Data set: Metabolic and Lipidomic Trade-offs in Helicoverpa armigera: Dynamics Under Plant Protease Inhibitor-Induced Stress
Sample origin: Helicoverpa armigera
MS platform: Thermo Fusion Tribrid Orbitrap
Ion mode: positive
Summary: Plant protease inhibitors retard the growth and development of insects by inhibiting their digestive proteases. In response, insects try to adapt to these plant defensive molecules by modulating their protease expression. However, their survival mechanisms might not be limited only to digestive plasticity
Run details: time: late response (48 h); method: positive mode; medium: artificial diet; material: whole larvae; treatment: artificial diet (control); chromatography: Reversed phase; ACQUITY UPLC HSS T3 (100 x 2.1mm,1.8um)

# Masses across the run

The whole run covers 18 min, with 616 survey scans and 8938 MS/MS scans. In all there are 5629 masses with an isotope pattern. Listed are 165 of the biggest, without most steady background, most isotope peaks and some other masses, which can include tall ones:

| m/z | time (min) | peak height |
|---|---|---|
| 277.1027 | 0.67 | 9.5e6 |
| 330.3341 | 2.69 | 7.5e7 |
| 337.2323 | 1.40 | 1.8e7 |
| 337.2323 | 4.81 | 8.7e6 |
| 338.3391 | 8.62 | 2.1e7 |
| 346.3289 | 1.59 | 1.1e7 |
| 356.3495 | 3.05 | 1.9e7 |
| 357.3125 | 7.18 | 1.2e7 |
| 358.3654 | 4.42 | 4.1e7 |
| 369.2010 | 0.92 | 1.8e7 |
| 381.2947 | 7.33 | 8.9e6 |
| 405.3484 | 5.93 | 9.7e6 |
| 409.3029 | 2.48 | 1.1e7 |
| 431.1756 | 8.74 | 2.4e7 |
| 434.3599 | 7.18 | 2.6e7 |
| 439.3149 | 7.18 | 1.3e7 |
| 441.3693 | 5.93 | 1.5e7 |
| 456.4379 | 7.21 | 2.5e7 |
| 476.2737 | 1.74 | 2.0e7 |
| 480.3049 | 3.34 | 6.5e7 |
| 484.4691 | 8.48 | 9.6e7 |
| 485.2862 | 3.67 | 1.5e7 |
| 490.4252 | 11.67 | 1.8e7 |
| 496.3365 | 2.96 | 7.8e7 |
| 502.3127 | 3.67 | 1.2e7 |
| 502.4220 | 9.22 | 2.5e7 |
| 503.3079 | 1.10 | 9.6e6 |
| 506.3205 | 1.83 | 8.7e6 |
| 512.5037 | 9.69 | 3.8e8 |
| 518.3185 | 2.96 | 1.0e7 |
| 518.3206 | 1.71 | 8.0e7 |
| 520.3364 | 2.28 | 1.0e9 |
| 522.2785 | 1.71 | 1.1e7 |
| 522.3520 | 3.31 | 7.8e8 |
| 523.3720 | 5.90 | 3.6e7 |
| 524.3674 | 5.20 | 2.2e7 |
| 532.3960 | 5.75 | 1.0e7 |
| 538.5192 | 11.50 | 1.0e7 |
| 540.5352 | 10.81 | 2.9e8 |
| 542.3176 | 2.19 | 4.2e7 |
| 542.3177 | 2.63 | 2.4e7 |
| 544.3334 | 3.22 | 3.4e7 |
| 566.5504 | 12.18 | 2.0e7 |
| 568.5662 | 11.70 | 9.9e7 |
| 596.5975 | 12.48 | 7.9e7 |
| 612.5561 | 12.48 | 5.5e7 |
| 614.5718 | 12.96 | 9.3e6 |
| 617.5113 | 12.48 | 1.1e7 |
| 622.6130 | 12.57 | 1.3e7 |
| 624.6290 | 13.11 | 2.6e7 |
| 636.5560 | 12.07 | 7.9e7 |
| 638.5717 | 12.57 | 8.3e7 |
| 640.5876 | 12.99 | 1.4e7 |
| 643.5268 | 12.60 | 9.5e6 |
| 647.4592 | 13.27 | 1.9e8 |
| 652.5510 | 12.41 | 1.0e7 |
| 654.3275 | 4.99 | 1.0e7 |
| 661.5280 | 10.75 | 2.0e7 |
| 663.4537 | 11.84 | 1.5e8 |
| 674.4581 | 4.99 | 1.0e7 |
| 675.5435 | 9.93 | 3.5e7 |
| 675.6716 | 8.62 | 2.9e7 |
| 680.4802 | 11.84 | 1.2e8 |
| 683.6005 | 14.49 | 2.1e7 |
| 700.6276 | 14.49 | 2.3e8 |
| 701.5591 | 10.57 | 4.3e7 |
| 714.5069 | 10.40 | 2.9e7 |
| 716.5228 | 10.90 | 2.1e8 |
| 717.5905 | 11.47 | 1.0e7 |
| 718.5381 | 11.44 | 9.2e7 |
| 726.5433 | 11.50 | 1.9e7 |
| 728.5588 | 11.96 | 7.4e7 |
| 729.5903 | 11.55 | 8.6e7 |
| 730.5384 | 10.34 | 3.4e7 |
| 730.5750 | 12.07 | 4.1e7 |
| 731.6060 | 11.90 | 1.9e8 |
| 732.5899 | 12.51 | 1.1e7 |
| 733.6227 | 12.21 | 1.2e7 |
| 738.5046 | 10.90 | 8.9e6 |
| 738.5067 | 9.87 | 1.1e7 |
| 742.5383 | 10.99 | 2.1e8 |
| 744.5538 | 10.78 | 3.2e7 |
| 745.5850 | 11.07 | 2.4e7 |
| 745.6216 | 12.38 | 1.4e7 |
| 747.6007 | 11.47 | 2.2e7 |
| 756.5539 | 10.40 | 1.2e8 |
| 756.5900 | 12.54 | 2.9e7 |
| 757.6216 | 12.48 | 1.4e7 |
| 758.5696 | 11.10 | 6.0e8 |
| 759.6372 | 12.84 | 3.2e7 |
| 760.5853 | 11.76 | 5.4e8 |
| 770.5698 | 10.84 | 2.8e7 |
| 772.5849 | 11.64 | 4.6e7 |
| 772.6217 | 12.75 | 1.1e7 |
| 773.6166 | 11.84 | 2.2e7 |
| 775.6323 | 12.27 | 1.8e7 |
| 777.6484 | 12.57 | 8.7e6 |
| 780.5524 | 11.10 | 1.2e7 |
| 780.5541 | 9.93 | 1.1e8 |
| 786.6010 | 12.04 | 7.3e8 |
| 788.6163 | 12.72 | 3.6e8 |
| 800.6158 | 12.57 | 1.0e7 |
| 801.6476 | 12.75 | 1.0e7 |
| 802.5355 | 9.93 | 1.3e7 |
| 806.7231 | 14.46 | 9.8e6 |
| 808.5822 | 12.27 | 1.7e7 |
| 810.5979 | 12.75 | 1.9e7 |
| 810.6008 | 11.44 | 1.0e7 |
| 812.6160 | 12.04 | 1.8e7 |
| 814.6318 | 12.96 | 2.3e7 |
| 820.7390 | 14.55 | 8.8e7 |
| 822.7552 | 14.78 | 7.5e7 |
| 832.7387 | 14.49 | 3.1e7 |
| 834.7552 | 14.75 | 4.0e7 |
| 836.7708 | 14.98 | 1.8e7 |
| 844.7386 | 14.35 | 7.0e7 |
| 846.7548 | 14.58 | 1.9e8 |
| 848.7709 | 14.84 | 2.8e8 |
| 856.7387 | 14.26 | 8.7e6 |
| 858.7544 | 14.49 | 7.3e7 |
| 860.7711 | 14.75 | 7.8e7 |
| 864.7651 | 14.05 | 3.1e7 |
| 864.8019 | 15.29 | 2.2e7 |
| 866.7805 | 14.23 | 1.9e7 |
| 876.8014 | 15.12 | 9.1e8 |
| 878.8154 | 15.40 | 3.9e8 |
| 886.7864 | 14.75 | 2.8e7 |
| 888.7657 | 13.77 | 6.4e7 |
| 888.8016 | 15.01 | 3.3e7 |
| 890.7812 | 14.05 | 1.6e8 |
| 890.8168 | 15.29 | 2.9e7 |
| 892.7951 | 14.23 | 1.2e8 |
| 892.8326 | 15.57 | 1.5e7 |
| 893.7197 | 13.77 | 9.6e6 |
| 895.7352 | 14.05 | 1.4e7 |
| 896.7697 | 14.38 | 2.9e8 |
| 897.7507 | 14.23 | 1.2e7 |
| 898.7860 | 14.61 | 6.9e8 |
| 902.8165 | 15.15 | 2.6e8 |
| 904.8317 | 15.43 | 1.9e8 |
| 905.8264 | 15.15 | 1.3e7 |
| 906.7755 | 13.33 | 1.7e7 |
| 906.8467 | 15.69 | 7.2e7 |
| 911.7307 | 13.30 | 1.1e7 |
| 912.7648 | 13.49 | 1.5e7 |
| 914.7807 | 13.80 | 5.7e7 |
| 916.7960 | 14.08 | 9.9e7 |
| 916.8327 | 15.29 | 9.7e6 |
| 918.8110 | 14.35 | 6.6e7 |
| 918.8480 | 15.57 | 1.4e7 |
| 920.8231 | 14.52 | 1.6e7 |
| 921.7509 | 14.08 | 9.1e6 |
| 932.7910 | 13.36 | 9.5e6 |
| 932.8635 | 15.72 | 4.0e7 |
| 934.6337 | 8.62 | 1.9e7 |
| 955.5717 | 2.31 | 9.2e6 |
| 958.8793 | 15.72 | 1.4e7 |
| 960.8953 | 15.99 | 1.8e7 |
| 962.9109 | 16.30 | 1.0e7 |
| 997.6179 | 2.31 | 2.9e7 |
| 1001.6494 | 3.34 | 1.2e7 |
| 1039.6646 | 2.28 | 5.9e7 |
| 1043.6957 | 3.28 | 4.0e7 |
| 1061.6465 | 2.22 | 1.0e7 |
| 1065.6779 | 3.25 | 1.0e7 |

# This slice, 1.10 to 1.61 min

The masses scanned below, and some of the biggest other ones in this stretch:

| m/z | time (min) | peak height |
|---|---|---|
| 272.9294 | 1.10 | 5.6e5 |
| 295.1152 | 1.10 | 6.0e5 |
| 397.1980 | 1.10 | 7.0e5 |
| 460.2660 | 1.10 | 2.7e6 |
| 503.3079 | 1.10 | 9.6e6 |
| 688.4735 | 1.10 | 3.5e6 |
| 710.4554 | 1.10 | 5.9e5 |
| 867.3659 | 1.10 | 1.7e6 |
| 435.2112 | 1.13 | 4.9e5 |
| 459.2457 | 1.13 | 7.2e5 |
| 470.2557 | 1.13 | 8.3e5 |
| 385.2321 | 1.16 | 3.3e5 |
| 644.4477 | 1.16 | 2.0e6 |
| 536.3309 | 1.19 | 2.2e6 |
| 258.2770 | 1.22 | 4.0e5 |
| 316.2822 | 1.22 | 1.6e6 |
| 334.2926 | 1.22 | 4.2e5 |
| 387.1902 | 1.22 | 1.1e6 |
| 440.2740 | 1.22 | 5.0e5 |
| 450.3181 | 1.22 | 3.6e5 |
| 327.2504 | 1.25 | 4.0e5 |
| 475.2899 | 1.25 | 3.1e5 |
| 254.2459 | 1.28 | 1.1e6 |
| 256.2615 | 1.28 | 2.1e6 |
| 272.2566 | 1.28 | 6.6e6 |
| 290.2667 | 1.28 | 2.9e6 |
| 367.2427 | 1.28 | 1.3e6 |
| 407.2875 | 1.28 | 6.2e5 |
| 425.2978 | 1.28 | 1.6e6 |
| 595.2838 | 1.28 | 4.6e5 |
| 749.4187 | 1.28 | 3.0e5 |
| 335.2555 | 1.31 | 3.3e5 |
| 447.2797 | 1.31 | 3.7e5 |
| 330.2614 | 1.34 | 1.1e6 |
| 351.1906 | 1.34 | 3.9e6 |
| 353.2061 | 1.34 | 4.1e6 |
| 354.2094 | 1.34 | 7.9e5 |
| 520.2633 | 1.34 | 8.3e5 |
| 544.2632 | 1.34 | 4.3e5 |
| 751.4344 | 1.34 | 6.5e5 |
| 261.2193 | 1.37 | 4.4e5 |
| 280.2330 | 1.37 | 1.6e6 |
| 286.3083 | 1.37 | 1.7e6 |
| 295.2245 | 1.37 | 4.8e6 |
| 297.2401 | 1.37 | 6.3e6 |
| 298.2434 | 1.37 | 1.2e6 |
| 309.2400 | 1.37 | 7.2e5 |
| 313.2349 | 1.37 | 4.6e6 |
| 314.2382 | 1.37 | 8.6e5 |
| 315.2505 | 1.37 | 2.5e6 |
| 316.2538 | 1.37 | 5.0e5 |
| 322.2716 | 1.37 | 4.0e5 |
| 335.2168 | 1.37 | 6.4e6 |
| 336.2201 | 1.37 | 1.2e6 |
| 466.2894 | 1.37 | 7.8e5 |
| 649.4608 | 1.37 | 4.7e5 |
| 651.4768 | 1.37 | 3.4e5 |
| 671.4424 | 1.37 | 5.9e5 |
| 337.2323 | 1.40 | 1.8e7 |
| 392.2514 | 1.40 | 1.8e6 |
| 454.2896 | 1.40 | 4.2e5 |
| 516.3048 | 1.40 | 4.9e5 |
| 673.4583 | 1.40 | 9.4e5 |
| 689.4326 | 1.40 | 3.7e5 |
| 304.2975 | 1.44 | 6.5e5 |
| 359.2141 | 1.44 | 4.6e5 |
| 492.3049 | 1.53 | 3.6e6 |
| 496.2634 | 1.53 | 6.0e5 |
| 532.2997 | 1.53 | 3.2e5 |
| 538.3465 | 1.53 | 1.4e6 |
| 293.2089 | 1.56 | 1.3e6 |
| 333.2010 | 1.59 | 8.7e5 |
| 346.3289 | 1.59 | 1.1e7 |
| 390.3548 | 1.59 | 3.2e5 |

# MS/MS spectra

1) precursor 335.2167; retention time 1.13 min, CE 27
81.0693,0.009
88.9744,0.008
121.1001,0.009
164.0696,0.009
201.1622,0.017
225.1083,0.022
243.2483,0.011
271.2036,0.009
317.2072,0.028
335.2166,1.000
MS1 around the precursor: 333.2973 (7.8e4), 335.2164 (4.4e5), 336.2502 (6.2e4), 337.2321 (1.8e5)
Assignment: Ion formula probably C18H32NaO4+. This ion alone may not settle the call. (p = 0.79).
Peak assignments: 81.0693 C6H9+ | 121.1001 C9H13+ | 201.1622 C15H21+ | 225.1083 C10H18NaO4+ | 271.2036 C17H28NaO+ | 317.2072 C18H30NaO3+ | 335.2166 C18H32NaO4+ precursor

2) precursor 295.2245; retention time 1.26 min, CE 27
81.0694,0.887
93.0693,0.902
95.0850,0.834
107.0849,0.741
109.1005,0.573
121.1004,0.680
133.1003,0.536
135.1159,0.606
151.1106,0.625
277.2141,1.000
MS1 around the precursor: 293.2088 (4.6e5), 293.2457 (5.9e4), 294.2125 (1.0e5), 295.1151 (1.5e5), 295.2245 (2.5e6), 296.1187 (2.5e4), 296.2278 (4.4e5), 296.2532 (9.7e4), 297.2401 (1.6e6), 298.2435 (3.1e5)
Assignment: Ion formula C16H32NaO3+; adduct and structure open. This ion alone may not settle the call. (p = 0.97).
Peak assignments: 81.0694 C6H9+ | 93.0693 C7H9+ | 95.0850 C7H11+ | 107.0849 C8H11+ | 109.1005 C8H13+ | 121.1004 C9H13+ | 133.1003 C10H13+ | 135.1159 C10H15+ | 151.1106 C10H15O+ | 277.2141 C16H30NaO2+

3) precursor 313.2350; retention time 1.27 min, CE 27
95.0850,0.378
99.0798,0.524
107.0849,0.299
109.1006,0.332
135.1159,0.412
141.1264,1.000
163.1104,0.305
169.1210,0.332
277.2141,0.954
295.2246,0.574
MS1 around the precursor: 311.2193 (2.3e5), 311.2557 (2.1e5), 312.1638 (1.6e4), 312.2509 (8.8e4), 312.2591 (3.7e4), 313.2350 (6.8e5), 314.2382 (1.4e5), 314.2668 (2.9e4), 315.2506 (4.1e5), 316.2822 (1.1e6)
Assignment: Elutes with scan 1, and together they fit one molecule, C18H32O4, as [M+Na]+ there and [M+H]+ here. The ion is then C18H33O4+.
Peak assignments: 95.0850 C7H11+ | 99.0798 C6H11O+ | 107.0849 C8H11+ | 109.1006 C8H13+ | 135.1159 C10H15+ | 141.1264 C9H17O+ | 163.1104 C11H15O+ | 169.1210 C10H17O2+ | 277.2141 C18H29O2+ | 295.2246 C18H31O3+

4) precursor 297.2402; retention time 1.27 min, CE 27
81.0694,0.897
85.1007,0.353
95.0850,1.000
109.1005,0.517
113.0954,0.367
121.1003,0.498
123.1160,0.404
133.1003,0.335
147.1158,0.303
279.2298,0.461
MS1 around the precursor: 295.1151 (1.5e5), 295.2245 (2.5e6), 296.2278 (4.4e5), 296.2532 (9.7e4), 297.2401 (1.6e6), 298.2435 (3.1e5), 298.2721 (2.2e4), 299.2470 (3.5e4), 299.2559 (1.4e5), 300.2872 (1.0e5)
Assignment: Ion formula C18H33O3+; adduct and structure open. (p = 1.00).
Peak assignments: 81.0694 C6H9+ | 85.1007 C6H13+ | 95.0850 C7H11+ | 109.1005 C8H13+ | 113.0954 C7H13O+ | 121.1003 C9H13+ | 123.1160 C9H15+ | 133.1003 C10H13+ | 147.1158 C11H15+ | 279.2298 C18H31O2+

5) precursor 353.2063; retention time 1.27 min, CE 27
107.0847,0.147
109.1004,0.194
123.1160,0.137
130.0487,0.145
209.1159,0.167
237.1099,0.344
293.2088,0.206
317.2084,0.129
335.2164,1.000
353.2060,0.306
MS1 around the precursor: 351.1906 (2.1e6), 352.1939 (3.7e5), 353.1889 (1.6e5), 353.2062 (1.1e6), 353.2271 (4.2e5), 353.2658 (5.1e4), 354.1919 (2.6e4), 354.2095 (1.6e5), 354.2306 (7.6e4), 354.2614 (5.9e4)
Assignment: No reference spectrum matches. Formula: undetermined. Low-mass fragments fit 123.1160 C9H15+, 109.1004 C8H13+, 107.0847 C8H11+.

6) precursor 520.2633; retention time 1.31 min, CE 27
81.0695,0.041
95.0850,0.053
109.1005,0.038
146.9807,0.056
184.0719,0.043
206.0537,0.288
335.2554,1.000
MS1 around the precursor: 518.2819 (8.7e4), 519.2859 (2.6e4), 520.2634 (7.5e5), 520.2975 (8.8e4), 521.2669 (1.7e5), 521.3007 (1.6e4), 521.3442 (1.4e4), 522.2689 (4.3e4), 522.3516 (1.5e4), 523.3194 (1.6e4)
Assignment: Ion formula probably C24H43NO9P+. This scan alone may not settle the call. (p = 0.87).
Peak assignments: 81.0695 C6H9+ | 95.0850 C7H11+ | 184.0719 C5H15NO4P+ | 335.2554 C21H35O3+

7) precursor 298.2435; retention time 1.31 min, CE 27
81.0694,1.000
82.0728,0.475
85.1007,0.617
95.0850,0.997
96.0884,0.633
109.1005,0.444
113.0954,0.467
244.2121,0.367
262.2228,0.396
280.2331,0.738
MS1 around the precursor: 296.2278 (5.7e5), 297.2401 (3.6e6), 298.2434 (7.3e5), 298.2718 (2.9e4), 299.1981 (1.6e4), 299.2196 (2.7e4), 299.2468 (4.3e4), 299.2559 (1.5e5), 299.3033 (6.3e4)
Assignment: Ion formula probably C18H33O3+. What was isolated is the M+1 isotope of that ion.

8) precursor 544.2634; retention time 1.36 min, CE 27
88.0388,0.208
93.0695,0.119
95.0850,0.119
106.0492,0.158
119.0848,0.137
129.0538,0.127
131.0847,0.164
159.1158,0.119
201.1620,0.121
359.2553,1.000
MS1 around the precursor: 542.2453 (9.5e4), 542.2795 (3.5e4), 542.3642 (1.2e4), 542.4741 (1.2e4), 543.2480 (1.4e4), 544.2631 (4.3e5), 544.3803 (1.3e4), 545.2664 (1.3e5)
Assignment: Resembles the [M+H]+ spectrum of LPS 22:6 (m/z 570.2826); the precursor differs by -C2H2. Formula C26H42NO9P, [M+H]+. Probably C2H2 fewer; the site is not known. The scaffold is a hypothesis.
Peak assignments: 93.0695 C7H9+ | 95.0850 C7H11+ | 106.0492 C3H8NO3+ | 119.0848 C9H11+ | 129.0538 C6H9O3+ | 131.0847 C10H11+ | 159.1158 C12H15+ | 201.1620 C15H21+ | 359.2553 C23H35O3+

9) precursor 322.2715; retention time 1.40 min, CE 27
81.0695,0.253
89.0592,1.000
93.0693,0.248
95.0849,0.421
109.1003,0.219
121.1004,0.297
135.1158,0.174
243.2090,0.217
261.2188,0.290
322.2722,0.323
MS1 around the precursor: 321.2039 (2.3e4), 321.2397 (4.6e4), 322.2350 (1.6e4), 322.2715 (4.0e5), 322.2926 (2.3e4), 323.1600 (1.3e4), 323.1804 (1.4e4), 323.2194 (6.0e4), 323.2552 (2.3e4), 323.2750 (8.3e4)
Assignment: Ion formula probably C20H36NO2+. (p = 0.80).
Peak assignments: 81.0695 C6H9+ | 93.0693 C7H9+ | 95.0849 C7H11+ | 109.1003 C8H13+ | 121.1004 C9H13+ | 135.1158 C10H15+ | 243.2090 C18H27+ | 261.2188 C18H29O+ | 322.2722 C20H36NO2+ precursor

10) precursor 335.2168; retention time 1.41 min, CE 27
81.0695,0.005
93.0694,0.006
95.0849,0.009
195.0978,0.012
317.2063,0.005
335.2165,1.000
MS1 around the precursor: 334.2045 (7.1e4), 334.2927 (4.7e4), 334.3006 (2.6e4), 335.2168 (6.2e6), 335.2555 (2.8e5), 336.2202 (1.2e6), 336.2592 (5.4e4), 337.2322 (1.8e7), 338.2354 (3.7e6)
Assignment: Ion formula C18H32NaO4+; adduct and structure open. (p = 0.91).
Peak assignments: 81.0695 C6H9+ | 93.0694 C7H9+ | 95.0849 C7H11+ | 195.0978 C9H16NaO3+ | 317.2063 C18H30NaO3+ | 335.2165 C18H32NaO4+ precursor

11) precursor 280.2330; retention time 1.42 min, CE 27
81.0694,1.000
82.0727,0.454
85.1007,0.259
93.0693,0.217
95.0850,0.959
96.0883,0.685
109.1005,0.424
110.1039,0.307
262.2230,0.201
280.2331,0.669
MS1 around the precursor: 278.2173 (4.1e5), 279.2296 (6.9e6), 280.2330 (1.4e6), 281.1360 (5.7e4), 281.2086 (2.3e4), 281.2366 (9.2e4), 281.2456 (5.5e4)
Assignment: Ion formula probably C18H31O2+. What was isolated is the M+1 isotope of that ion. (p = 0.87)

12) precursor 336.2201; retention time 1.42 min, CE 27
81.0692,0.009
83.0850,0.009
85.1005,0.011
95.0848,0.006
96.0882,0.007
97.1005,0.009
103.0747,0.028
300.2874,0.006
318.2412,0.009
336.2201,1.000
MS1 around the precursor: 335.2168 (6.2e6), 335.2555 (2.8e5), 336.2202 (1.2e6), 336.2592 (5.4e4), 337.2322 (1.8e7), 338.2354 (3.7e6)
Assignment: Ion formula probably C18H32NaO4+. What was isolated is the M+1 isotope of that ion. (p = 0.59)

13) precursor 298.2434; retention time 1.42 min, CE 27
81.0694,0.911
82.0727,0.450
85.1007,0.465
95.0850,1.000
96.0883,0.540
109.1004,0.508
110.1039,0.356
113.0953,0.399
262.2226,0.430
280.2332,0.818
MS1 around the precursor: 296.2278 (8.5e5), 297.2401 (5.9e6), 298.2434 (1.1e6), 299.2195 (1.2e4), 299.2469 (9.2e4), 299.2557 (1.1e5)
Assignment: Ion formula probably C18H33O3+. What was isolated is the M+1 isotope of that ion.

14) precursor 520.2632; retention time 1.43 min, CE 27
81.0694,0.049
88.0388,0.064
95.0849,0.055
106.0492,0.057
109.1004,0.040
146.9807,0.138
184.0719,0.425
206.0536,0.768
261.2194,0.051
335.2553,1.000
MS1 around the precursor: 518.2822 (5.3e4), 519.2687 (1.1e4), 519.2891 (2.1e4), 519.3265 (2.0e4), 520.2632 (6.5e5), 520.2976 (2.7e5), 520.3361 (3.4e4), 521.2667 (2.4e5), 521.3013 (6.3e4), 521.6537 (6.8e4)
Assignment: Probably LPS 18:3, C24H42NO9P, as [M+H]+. This scan alone may not settle the call. (p = 0.72).
Peak assignments: 81.0694 C6H9+ | 88.0388 C3H6NO2+ | 95.0849 C7H11+ | 106.0492 C3H8NO3+ | 109.1004 C8H13+ | 184.0719 C5H15NO4P+ | 261.2194 C18H29O+ | 335.2553 C21H35O3+

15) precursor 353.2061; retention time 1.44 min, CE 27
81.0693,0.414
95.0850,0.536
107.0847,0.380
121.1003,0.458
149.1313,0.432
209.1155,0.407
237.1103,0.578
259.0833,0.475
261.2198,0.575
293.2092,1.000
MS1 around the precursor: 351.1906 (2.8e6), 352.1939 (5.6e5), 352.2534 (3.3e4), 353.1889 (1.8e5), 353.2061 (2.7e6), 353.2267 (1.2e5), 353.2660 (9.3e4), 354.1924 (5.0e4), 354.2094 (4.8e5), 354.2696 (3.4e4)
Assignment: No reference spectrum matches. Formula: undetermined. Low-mass fragments fit 149.1313 C11H17+, 121.1003 C9H13+, 107.0847 C8H11+, 95.0850 C7H11+, 81.0693 C6H9+.

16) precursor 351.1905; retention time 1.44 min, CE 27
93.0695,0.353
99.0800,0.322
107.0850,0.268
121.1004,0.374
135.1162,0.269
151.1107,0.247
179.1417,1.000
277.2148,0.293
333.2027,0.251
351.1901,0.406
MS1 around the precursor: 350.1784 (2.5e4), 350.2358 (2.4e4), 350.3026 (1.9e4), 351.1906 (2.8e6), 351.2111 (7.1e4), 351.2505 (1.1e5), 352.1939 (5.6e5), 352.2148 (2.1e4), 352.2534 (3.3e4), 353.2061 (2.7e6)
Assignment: This mass peaks at the same time as that of scan 1, and together they fit one molecule, C18H32O4, as [M+Na]+ there and [M+K]+ here. From this scan alone: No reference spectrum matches. Formula candidates: C18H27N2O5+, score 0.23. Low-mass fragments fit 135.1162 C10H15+, 121.1004 C9H13+, 107.0850 C8H11+, 93.0695 C7H9+.

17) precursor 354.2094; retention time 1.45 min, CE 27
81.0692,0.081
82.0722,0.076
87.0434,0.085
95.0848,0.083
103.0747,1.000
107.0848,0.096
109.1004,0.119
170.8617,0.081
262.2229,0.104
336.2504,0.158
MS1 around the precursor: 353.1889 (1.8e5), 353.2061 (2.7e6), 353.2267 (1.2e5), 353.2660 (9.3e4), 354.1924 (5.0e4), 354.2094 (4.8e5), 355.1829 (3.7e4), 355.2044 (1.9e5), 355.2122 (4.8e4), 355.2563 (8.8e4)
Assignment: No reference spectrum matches. Formula candidates: C19H32NO3S+, score 0.32. Low-mass fragments fit 109.1004 C8H13+, 107.0848 C8H11+, 95.0848 C7H11+, 87.0434 C4H7O2+, 81.0692 C6H9+.

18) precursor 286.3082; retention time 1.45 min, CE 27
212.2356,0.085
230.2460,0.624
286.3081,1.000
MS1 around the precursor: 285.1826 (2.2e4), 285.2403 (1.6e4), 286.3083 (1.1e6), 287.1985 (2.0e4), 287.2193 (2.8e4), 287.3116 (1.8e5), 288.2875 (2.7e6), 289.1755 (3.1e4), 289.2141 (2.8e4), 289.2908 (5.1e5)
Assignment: Ion formula probably C18H40NO+. (p = 0.79).
Peak assignments: 212.2356 C14H30N+ | 230.2460 C14H32NO+ | 286.3081 C18H40NO+ precursor

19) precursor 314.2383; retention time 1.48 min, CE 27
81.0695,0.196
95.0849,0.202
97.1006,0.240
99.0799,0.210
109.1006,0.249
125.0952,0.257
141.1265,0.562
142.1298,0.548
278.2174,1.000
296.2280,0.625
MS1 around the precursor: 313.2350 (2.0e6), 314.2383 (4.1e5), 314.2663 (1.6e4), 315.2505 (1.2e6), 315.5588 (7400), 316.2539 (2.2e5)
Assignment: Ion formula C18H33O4+; adduct and structure open. What was isolated is the M+1 isotope of that ion.

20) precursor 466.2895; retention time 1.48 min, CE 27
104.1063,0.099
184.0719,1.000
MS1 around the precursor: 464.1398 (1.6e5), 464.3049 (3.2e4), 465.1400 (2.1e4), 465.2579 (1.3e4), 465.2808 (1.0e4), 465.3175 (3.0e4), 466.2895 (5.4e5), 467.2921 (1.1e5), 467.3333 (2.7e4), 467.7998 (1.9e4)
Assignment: C22H45NO7P+; most likely C22H44NO7P as [M+H]+. No structure assigned. (p = 0.90).
Peak assignments: 104.1063 C5H14NO+ | 184.0719 C5H15NO4P+

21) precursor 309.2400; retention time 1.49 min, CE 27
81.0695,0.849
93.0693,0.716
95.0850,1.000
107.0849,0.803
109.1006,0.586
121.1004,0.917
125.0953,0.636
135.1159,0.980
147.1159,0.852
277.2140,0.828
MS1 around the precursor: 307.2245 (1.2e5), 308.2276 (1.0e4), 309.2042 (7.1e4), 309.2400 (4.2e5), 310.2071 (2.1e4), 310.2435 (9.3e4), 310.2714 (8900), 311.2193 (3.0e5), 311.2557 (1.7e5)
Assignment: Ion formula C19H33O3+; adduct and structure open. (p = 1.00).
Peak assignments: 81.0695 C6H9+ | 93.0693 C7H9+ | 95.0850 C7H11+ | 107.0849 C8H11+ | 109.1006 C8H13+ | 121.1004 C9H13+ | 125.0953 C8H13O+ | 135.1159 C10H15+ | 147.1159 C11H15+ | 277.2140 C18H29O2+

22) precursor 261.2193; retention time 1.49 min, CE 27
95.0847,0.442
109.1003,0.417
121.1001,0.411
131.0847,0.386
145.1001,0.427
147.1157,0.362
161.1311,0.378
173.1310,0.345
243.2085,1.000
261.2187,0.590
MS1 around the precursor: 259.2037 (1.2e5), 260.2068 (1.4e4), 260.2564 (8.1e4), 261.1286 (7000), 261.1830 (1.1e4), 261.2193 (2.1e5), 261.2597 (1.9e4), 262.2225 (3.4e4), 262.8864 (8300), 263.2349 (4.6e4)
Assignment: Elutes with scan 9, which has this ion among its fragments, so it may be a piece broken off in the ion source. Going by this scan only: Ion formula C18H29O+; adduct and structure open. (p = 1.00). Class: Fatty Acyls.
Peak assignments: 95.0847 C7H11+ | 109.1003 C8H13+ | 121.1001 C9H13+ | 131.0847 C10H11+ | 145.1001 C11H13+ | 147.1157 C11H15+ | 161.1311 C12H17+ | 173.1310 C13H17+ | 243.2085 C18H27+ | 261.2187 C18H29O+ precursor

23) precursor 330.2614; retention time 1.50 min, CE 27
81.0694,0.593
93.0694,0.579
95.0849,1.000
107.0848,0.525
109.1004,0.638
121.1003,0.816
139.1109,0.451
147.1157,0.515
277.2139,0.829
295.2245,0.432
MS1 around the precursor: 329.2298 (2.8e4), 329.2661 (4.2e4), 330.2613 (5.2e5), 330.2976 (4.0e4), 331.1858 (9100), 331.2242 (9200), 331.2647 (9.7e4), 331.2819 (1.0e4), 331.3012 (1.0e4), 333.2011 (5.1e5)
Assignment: This mass peaks at the same time as that of scan 1, and together they fit one molecule, C18H32O4, as [M+Na]+ there and [M+NH4]+ here. So this ion is probably C18H36NO4+.
Peak assignments: 81.0694 C6H9+ | 93.0694 C7H9+ | 95.0849 C7H11+ | 107.0848 C8H11+ | 109.1004 C8H13+ | 121.1003 C9H13+ | 139.1109 C9H15O+ | 147.1157 C11H15+ | 277.2139 C18H29O2+ | 295.2245 C18H31O3+

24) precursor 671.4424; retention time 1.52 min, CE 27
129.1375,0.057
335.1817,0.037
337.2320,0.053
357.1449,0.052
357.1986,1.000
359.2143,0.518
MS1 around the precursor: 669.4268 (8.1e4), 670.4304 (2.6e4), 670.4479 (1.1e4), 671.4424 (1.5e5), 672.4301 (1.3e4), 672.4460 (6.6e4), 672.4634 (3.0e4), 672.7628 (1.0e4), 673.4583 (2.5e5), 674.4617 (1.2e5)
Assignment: Ion formula probably C32H64NO13+. What was isolated is the M+1 isotope of that ion. (p = 0.69)

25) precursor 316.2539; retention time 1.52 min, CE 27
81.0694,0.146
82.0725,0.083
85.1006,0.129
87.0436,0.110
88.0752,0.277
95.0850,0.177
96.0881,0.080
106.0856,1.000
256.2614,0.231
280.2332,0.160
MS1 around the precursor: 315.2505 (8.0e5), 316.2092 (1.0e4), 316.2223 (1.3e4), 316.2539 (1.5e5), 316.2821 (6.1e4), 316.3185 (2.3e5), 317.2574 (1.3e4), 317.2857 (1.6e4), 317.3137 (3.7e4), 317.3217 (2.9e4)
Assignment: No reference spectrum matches. Formula: undetermined. Low-mass fragments fit 106.0856 C4H12NO2+, 95.0850 C7H11+, 88.0752 C4H10NO+, 87.0436 C4H7O2+, 85.1006 C6H13+, 81.0694 C6H9+. The spectrum may be mixed.

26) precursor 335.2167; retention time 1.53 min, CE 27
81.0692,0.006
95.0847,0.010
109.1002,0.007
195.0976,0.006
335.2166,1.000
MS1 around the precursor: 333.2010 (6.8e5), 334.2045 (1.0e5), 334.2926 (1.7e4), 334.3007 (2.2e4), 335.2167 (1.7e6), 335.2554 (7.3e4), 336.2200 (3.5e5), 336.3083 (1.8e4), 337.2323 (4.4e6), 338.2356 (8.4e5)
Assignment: C18H32NaO4+; most likely C18H32O4 as [M+Na]+. No structure assigned. (p = 0.86).
Peak assignments: 81.0692 C6H9+ | 95.0847 C7H11+ | 109.1002 C8H13+ | 195.0976 C9H16NaO3+ | 335.2166 C18H32NaO4+ precursor
Chance of each structure for C18H32O4 [M+Na]+: 9-hydroxy-9-[(1E,3Z)-nona-1,3-dienoxy]nonanoic acid, CCCCCC=CC=COC(O)CCCCCCCC(=O)O: 7% | none of these: 93%

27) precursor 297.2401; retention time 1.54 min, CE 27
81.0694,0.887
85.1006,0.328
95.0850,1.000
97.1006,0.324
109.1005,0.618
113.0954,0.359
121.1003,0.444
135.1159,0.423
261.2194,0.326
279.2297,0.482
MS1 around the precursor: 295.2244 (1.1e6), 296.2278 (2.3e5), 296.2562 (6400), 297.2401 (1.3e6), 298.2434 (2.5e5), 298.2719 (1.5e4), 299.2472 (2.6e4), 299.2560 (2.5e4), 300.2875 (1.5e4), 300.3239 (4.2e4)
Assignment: Ion formula C18H33O3+; adduct and structure open. (p = 1.00).
Peak assignments: 81.0694 C6H9+ | 85.1006 C6H13+ | 95.0850 C7H11+ | 97.1006 C7H13+ | 109.1005 C8H13+ | 113.0954 C7H13O+ | 121.1003 C9H13+ | 135.1159 C10H15+ | 261.2194 C18H29O+ | 279.2297 C18H31O2+

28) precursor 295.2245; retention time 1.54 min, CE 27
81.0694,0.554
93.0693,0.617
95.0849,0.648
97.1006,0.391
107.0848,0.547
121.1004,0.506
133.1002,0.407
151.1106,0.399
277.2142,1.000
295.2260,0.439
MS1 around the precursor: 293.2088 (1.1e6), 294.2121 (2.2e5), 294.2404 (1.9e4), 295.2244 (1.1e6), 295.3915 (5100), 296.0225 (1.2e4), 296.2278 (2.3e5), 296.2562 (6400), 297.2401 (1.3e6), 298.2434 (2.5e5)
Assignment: Ion formula C16H32NaO3+; adduct and structure open. This ion alone may not settle the call. (p = 0.96).
Peak assignments: 81.0694 C6H9+ | 93.0693 C7H9+ | 95.0849 C7H11+ | 97.1006 C7H13+ | 107.0848 C8H11+ | 121.1004 C9H13+ | 133.1002 C10H13+ | 151.1106 C10H15O+ | 277.2142 C16H30NaO2+ | 295.2260 C16H32NaO3+ precursor

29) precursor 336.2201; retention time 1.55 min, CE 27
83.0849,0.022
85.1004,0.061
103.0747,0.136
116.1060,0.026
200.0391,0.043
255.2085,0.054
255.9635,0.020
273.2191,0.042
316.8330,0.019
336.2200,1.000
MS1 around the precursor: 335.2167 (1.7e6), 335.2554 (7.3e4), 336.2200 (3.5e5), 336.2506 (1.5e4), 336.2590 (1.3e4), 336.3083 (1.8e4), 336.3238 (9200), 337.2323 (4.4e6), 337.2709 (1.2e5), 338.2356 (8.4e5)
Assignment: C18H32NaO4+; most likely C18H32O4 as [M+Na]+. No structure assigned. What was isolated is the M+1 isotope of that ion. (p = 0.77)

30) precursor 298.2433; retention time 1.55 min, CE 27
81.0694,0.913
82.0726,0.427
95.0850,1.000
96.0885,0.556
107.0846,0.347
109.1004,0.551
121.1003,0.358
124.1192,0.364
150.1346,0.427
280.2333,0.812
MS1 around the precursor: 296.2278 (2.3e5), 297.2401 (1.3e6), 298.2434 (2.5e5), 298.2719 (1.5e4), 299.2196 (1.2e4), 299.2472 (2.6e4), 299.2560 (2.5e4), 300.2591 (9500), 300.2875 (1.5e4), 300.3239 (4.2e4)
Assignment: Ion formula probably C18H33O3+. What was isolated is the M+1 isotope of that ion.

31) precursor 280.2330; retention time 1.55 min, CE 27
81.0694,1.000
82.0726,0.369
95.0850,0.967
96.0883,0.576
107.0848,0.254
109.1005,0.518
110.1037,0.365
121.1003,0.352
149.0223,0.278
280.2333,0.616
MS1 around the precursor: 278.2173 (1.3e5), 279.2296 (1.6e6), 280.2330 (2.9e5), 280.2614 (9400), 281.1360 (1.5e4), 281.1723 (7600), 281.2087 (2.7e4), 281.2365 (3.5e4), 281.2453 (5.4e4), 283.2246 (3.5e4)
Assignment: Ion formula probably C18H31O2+. What was isolated is the M+1 isotope of that ion. (p = 0.76)

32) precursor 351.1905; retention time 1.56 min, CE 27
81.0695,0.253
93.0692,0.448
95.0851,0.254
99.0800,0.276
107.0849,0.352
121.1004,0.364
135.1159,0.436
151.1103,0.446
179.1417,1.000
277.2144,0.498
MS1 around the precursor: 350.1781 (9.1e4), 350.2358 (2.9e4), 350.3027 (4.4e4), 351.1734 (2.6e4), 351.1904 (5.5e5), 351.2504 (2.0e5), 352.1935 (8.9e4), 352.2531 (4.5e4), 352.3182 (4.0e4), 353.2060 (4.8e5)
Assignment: Comes out with scan 26, and the two masses fit one molecule, C18H32O4, as [M+Na]+ there and [M+K]+ here. Without that clue: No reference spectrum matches. Formula: undetermined. Low-mass fragments fit 135.1159 C10H15+, 121.1004 C9H13+, 107.0849 C8H11+, 95.0851 C7H11+, 93.0692 C7H9+, 81.0695 C6H9+.

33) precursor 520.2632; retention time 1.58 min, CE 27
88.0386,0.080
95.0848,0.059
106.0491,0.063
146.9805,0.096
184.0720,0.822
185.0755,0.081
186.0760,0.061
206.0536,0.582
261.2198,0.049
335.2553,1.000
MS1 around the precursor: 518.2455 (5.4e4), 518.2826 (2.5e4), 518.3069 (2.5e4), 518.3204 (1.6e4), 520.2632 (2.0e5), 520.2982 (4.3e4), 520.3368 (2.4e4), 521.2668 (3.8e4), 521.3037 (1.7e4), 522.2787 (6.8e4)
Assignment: A weak lead: LPS 18:3, C24H42NO9P, [M+H]+. This scan alone may not settle the call. (p = 0.53).
Peak assignments: 88.0386 C3H6NO2+ | 95.0848 C7H11+ | 106.0491 C3H8NO3+ | 184.0720 C5H15NO4P+ | 261.2198 C18H29O+ | 335.2553 C21H35O3+

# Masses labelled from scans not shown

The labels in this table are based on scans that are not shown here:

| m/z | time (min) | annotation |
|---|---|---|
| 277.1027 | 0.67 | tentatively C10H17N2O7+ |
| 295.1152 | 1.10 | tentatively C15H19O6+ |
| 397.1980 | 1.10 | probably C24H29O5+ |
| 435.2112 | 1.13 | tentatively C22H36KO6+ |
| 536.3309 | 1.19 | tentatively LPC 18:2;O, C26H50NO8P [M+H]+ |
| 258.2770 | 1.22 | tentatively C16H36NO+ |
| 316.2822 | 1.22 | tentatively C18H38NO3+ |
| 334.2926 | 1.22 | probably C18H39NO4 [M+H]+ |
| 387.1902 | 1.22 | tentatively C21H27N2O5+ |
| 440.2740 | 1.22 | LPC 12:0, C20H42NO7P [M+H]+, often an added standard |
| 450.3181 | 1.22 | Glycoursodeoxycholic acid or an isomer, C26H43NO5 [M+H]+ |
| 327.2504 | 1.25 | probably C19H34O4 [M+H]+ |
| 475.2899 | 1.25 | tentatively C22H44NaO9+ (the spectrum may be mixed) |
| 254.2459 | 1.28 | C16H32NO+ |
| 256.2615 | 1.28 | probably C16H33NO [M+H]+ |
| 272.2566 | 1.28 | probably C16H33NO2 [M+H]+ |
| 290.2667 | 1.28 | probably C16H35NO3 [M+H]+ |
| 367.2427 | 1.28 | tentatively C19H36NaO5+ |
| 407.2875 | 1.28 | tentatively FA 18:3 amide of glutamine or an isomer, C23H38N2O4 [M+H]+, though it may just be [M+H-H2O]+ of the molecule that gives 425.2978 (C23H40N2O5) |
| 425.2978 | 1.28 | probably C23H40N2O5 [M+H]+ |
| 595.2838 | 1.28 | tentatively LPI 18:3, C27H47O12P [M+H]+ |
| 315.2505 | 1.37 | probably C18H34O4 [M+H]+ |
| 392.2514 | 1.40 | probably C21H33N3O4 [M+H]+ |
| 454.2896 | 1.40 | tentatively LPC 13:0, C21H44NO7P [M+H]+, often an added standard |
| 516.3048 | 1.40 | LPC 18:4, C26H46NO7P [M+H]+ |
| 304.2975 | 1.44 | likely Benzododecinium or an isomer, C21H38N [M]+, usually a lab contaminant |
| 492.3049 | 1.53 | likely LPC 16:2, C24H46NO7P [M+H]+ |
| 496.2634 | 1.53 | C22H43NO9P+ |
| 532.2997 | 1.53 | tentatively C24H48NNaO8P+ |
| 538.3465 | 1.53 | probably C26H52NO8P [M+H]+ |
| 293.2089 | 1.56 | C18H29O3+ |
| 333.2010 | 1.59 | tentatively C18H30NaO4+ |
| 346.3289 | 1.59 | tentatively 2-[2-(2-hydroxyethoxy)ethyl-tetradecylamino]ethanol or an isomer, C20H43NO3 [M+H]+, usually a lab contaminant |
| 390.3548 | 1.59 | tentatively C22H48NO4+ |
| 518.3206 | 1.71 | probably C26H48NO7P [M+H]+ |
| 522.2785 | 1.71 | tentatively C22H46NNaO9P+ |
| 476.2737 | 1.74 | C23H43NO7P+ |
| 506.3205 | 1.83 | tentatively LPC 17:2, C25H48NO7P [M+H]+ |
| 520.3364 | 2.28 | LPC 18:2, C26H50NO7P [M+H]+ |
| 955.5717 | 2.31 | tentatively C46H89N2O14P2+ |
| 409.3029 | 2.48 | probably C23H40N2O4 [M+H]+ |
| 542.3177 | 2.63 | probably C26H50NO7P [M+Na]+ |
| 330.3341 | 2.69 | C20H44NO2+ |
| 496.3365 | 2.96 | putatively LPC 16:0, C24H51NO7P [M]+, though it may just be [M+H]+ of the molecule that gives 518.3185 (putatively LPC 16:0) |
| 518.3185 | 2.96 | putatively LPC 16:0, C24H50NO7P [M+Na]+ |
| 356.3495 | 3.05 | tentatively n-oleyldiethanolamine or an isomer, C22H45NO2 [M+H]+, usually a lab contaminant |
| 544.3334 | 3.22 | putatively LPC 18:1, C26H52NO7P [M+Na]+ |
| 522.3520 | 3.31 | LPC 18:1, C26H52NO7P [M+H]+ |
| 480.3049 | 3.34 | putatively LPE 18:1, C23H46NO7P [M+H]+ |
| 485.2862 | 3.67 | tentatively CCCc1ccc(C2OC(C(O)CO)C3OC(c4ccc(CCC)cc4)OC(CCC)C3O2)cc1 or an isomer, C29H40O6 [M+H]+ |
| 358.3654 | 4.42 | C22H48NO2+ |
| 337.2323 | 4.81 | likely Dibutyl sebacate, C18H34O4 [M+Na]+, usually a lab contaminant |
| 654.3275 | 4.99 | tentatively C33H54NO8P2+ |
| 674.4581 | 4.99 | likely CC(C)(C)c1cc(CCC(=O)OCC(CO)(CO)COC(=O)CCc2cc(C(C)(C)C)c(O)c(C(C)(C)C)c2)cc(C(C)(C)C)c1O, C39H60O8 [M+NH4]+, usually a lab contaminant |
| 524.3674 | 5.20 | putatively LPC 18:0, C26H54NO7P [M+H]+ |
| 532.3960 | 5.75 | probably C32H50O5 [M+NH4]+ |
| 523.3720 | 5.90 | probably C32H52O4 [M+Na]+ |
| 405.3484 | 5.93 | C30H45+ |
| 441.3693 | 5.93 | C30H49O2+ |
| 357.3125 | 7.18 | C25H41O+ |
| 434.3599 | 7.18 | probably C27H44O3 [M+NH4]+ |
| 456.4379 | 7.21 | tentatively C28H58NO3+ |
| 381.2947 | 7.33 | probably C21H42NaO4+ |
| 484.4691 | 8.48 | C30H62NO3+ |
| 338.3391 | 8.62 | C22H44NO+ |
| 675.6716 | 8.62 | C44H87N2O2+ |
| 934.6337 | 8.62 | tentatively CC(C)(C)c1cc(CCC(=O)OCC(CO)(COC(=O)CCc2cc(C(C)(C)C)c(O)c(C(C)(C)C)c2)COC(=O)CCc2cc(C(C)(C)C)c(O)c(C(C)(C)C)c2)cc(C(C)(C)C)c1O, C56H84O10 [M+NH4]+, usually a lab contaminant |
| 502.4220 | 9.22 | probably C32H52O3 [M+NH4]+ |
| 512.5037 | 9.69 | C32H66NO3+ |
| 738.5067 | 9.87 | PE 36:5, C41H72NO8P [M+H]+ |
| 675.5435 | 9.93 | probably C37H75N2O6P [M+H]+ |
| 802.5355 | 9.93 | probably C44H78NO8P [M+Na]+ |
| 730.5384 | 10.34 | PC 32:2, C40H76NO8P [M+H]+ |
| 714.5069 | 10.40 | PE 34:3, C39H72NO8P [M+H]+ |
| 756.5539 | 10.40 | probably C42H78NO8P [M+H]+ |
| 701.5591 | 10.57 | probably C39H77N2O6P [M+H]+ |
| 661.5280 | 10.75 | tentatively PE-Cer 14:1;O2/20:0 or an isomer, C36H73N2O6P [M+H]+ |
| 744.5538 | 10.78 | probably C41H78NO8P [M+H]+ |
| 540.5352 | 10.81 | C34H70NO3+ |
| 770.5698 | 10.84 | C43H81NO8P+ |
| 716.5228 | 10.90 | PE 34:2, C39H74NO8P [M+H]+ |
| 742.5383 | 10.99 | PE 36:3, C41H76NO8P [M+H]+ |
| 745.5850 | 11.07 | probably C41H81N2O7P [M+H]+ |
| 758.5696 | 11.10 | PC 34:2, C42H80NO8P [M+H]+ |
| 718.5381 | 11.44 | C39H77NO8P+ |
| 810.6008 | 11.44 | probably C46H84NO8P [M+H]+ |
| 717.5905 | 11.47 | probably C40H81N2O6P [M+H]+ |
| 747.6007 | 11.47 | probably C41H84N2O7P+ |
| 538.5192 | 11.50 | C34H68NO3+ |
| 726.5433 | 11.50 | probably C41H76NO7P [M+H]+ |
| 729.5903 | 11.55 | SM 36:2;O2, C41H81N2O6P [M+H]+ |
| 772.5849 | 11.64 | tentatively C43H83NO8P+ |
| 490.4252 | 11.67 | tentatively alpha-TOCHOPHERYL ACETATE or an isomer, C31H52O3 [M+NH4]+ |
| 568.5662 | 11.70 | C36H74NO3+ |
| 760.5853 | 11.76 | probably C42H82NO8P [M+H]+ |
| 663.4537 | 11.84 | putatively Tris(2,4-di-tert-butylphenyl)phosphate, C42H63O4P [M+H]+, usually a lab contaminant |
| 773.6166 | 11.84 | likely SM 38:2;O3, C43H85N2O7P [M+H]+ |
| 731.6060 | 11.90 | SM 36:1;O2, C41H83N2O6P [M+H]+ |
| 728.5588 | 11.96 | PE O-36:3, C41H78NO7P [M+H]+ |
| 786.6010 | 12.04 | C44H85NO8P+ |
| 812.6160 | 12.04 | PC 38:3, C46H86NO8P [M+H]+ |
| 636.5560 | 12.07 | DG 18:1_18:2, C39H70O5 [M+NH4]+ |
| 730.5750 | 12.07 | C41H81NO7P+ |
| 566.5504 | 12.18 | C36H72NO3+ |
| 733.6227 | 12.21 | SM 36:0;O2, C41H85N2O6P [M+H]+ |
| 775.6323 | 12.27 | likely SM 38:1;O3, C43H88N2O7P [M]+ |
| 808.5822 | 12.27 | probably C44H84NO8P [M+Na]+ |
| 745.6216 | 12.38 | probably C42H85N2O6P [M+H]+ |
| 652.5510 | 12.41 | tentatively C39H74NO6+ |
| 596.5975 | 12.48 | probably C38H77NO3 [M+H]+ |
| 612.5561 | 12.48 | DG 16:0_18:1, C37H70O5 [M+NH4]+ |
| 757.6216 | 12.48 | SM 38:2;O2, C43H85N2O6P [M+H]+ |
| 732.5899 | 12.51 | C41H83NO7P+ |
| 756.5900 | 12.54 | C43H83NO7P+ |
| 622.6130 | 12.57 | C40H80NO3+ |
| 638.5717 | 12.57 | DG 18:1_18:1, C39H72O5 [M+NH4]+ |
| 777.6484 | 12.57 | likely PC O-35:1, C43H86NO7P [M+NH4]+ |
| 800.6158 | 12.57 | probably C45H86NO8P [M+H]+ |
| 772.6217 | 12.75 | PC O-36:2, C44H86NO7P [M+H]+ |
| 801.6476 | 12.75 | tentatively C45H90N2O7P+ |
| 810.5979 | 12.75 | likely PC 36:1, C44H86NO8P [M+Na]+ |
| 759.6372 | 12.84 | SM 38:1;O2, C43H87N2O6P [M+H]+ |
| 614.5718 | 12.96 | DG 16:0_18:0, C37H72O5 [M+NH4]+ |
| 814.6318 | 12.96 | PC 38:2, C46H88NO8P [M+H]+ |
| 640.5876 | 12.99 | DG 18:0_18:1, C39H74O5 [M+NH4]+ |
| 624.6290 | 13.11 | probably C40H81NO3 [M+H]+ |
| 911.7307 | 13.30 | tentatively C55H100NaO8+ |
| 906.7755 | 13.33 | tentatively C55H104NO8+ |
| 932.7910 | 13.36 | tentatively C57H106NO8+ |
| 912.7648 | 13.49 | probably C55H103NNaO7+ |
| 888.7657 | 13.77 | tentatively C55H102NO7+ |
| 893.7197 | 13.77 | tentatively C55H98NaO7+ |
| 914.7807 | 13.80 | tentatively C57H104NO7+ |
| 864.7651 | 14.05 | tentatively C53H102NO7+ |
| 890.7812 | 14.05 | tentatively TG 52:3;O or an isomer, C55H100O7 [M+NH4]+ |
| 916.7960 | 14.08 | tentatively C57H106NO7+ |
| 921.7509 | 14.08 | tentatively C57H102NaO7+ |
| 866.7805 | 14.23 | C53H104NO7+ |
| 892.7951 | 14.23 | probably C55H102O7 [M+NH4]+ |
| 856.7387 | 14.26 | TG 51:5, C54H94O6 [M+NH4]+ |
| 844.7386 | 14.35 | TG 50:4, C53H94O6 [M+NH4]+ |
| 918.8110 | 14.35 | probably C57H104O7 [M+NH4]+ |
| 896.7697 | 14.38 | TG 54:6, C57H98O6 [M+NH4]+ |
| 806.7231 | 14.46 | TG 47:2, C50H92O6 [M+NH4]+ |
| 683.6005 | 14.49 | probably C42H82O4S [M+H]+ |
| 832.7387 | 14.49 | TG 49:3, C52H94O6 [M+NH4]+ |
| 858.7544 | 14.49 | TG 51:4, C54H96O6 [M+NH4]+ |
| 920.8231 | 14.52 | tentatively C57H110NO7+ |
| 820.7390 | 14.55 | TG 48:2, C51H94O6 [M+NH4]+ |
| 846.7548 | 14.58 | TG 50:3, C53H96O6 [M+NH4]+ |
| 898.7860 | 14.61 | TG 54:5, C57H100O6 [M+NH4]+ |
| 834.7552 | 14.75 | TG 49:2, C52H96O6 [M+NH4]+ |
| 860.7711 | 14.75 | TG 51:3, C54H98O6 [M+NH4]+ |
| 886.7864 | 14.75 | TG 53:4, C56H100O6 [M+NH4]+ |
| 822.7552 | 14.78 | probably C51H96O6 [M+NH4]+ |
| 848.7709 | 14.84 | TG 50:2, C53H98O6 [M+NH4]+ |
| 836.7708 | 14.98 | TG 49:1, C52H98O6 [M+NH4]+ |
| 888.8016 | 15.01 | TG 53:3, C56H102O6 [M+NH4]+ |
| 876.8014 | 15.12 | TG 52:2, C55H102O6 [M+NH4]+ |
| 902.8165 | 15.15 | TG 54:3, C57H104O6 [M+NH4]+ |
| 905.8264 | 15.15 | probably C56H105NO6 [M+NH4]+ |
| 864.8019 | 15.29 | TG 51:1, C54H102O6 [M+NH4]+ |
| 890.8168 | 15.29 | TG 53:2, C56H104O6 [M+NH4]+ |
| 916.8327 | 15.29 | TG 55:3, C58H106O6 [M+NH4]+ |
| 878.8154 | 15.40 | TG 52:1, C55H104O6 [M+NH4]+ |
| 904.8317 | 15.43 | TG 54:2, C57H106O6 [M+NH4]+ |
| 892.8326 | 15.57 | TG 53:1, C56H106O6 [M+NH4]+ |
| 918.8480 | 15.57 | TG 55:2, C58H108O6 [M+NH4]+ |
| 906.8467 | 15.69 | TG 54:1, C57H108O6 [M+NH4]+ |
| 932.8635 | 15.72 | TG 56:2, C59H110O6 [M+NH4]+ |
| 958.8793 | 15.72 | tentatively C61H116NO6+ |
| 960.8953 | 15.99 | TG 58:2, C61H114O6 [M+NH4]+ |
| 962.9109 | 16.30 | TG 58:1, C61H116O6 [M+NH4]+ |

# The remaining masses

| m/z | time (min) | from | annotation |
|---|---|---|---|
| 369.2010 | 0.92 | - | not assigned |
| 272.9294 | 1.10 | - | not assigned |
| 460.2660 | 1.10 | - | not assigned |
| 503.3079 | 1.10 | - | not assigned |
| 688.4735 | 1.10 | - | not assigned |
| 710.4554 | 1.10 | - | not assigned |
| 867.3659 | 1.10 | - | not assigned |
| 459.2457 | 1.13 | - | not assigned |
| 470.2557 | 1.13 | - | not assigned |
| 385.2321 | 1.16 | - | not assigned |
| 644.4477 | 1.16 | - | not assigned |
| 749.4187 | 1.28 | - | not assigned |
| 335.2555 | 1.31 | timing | probably an in-source fragment of the molecule that gives 520.2633 (likely LPS 18:3) |
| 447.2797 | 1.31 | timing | probably [M+Na]+ of the molecule that gives 425.2978 (C23H40N2O5) |
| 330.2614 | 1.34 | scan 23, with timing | probably [M+NH4]+ of the molecule that gives 335.2168 (C18H32O4) |
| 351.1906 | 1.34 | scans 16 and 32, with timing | probably [M+K]+ of the molecule that gives 335.2168 (C18H32O4) |
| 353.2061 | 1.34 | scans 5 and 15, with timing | probably [M+K]+ of the molecule that gives 315.2505 (C18H34O4) |
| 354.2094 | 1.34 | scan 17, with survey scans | probably an isotope peak of 353.2061 |
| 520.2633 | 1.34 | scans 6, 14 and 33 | likely LPS 18:3, C24H42NO9P [M+H]+ |
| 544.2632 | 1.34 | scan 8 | probably C26H42NO9P [M+H]+ |
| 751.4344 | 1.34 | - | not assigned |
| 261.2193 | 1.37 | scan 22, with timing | C18H29O+, probably an in-source fragment of the molecule that gives 322.2716 (tentatively C20H36NO2+) |
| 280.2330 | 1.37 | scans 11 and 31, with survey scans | probably an isotope peak of 279.2296 |
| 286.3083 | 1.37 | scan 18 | tentatively C18H40NO+ |
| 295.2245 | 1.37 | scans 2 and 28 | probably C16H32NaO3+ |
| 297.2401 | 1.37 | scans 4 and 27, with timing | probably [M+H-H2O]+ of the molecule that gives 315.2505 (C18H34O4) |
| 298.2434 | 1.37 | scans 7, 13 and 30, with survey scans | probably an isotope peak of 297.2401 |
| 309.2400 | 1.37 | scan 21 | C19H33O3+ |
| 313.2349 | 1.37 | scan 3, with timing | probably [M+H]+ of the molecule that gives 335.2168 (C18H32O4) |
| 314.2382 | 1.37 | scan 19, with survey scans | probably an isotope peak of 313.2349 |
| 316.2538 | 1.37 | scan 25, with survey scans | probably an isotope peak of 315.2505 |
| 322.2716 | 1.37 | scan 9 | tentatively C20H36NO2+ |
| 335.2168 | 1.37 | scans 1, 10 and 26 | probably C18H32O4 [M+Na]+ |
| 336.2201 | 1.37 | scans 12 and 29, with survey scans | probably an isotope peak of 335.2168 |
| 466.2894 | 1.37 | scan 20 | probably C22H44NO7P [M+H]+ |
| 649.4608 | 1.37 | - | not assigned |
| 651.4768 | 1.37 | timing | probably [2M+Na]+ of the molecule that gives 315.2505 (C18H34O4) |
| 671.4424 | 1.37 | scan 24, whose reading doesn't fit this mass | not assigned |
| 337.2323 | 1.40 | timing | probably [M+Na]+ of the molecule that gives 315.2505 (C18H34O4) |
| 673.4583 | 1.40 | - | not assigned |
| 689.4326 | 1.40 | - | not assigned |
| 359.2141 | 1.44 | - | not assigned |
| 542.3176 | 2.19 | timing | probably [M+Na]+ of the molecule that gives 520.3364 (LPC 18:2) |
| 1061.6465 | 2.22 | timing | probably [2M+Na]+ of the molecule that gives 520.3364 (LPC 18:2) |
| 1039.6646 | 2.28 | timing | probably [2M+H]+ of the molecule that gives 520.3364 (LPC 18:2) |
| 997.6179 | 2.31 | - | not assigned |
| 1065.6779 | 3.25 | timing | probably [2M+Na]+ of the molecule that gives 522.3520 (LPC 18:1) |
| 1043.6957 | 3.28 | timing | probably [2M+H]+ of the molecule that gives 522.3520 (LPC 18:1) |
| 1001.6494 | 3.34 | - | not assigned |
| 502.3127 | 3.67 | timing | probably [M+NH4]+ of the molecule that gives 485.2862 (C29H40O6) |
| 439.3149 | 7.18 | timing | probably [M+Na]+ of the molecule that gives 434.3599 (C27H44O3) |
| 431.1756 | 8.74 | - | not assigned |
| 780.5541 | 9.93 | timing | probably [M+H]+ of the molecule that gives 802.5355 (C44H78NO8P) |
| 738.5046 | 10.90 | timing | probably [M+Na]+ of the molecule that gives 716.5228 (PE 34:2) |
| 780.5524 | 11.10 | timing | probably [M+Na]+ of the molecule that gives 758.5696 (PC 34:2) |
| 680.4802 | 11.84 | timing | probably [M+NH4]+ of the molecule that gives 663.4537 (putatively Tris(2,4-di-tert-butylphenyl)phosphate), usually a lab contaminant |
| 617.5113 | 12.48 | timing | probably [M+Na]+ of the molecule that gives 612.5561 (DG 16:0_18:1) |
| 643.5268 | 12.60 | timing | probably [M+Na]+ of the molecule that gives 638.5717 (DG 18:1_18:1) |
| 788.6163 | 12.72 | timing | probably [M+H]+ of the molecule that gives 810.5979 (likely PC 36:1) |
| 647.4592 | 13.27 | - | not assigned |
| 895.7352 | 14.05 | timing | probably [M+Na]+ of the molecule that gives 890.7812 (tentatively TG 52:3;O or an isomer) |
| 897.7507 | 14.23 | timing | probably [M+Na]+ of the molecule that gives 892.7951 (C55H102O7) |
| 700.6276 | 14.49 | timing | probably [M+NH4]+ of the molecule that gives 683.6005 (C42H82O4S) |

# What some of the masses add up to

- At 1.28 min, 2 masses probably come from one molecule, C23H40N2O5: 425.2978 [M+H]+ and 447.2797 [M+Na]+.
- At 1.34 min, 2 masses probably come from one molecule, likely LPS 18:3 (C24H42NO9P): 520.2633 [M+H]+ and 335.2555 fragment.
- At 1.37 min, 4 masses probably come from one molecule, C18H32O4: 335.2168 [M+Na]+, 313.2349 [M+H]+, 330.2614 [M+NH4]+ and 351.1906 [M+K]+.
- At 1.37 min, 5 masses probably come from one molecule, C18H34O4: 315.2505 [M+H]+, 337.2323 [M+Na]+, 353.2061 [M+K]+, 297.2401 [M+H-H2O]+ and 651.4768 [2M+Na]+.
- At 2.28 min, 4 masses probably come from one molecule, LPC 18:2 (C26H50NO7P): 520.3364 [M+H]+, 542.3176 [M+Na]+, 1039.6646 [2M+H]+ and 1061.6465 [2M+Na]+.
- At 3.31 min, 3 masses probably come from one molecule, LPC 18:1 (C26H52NO7P): 522.3520 [M+H]+, 1043.6957 [2M+H]+ and 1065.6779 [2M+Na]+.
- At 3.67 min, 2 masses probably come from one molecule, tentatively CCCc1ccc(C2OC(C(O)CO)C3OC(c4ccc(CCC)cc4)OC(CCC)C3O2)cc1 or an isomer (C29H40O6): 485.2862 [M+H]+ and 502.3127 [M+NH4]+.
- At 7.18 min, 2 masses probably come from one molecule, C27H44O3: 434.3599 [M+NH4]+ and 439.3149 [M+Na]+.
- At 9.93 min, 2 masses probably come from one molecule, C44H78NO8P: 802.5355 [M+Na]+ and 780.5541 [M+H]+.
- At 10.90 min, 2 masses probably come from one molecule, PE 34:2 (C39H74NO8P): 716.5228 [M+H]+ and 738.5046 [M+Na]+.
- At 11.10 min, 2 masses probably come from one molecule, PC 34:2 (C42H80NO8P): 758.5696 [M+H]+ and 780.5524 [M+Na]+.
- At 11.84 min, 2 masses probably come from one molecule, putatively Tris(2,4-di-tert-butylphenyl)phosphate (C42H63O4P), usually a lab contaminant: 663.4537 [M+H]+ and 680.4802 [M+NH4]+.
- At 12.48 min, 2 masses probably come from one molecule, DG 16:0_18:1 (C37H70O5): 612.5561 [M+NH4]+ and 617.5113 [M+Na]+.
- At 12.57 min, 2 masses probably come from one molecule, DG 18:1_18:1 (C39H72O5): 638.5717 [M+NH4]+ and 643.5268 [M+Na]+.
- At 12.75 min, 2 masses probably come from one molecule, likely PC 36:1 (C44H86NO8P): 810.5979 [M+Na]+ and 788.6163 [M+H]+.
- At 14.05 min, 2 masses probably come from one molecule, tentatively TG 52:3;O or an isomer (C55H100O7): 890.7812 [M+NH4]+ and 895.7352 [M+Na]+.
- At 14.23 min, 2 masses probably come from one molecule, C55H102O7: 892.7951 [M+NH4]+ and 897.7507 [M+Na]+.
- At 14.49 min, 2 masses probably come from one molecule, C42H82O4S: 683.6005 [M+H]+ and 700.6276 [M+NH4]+.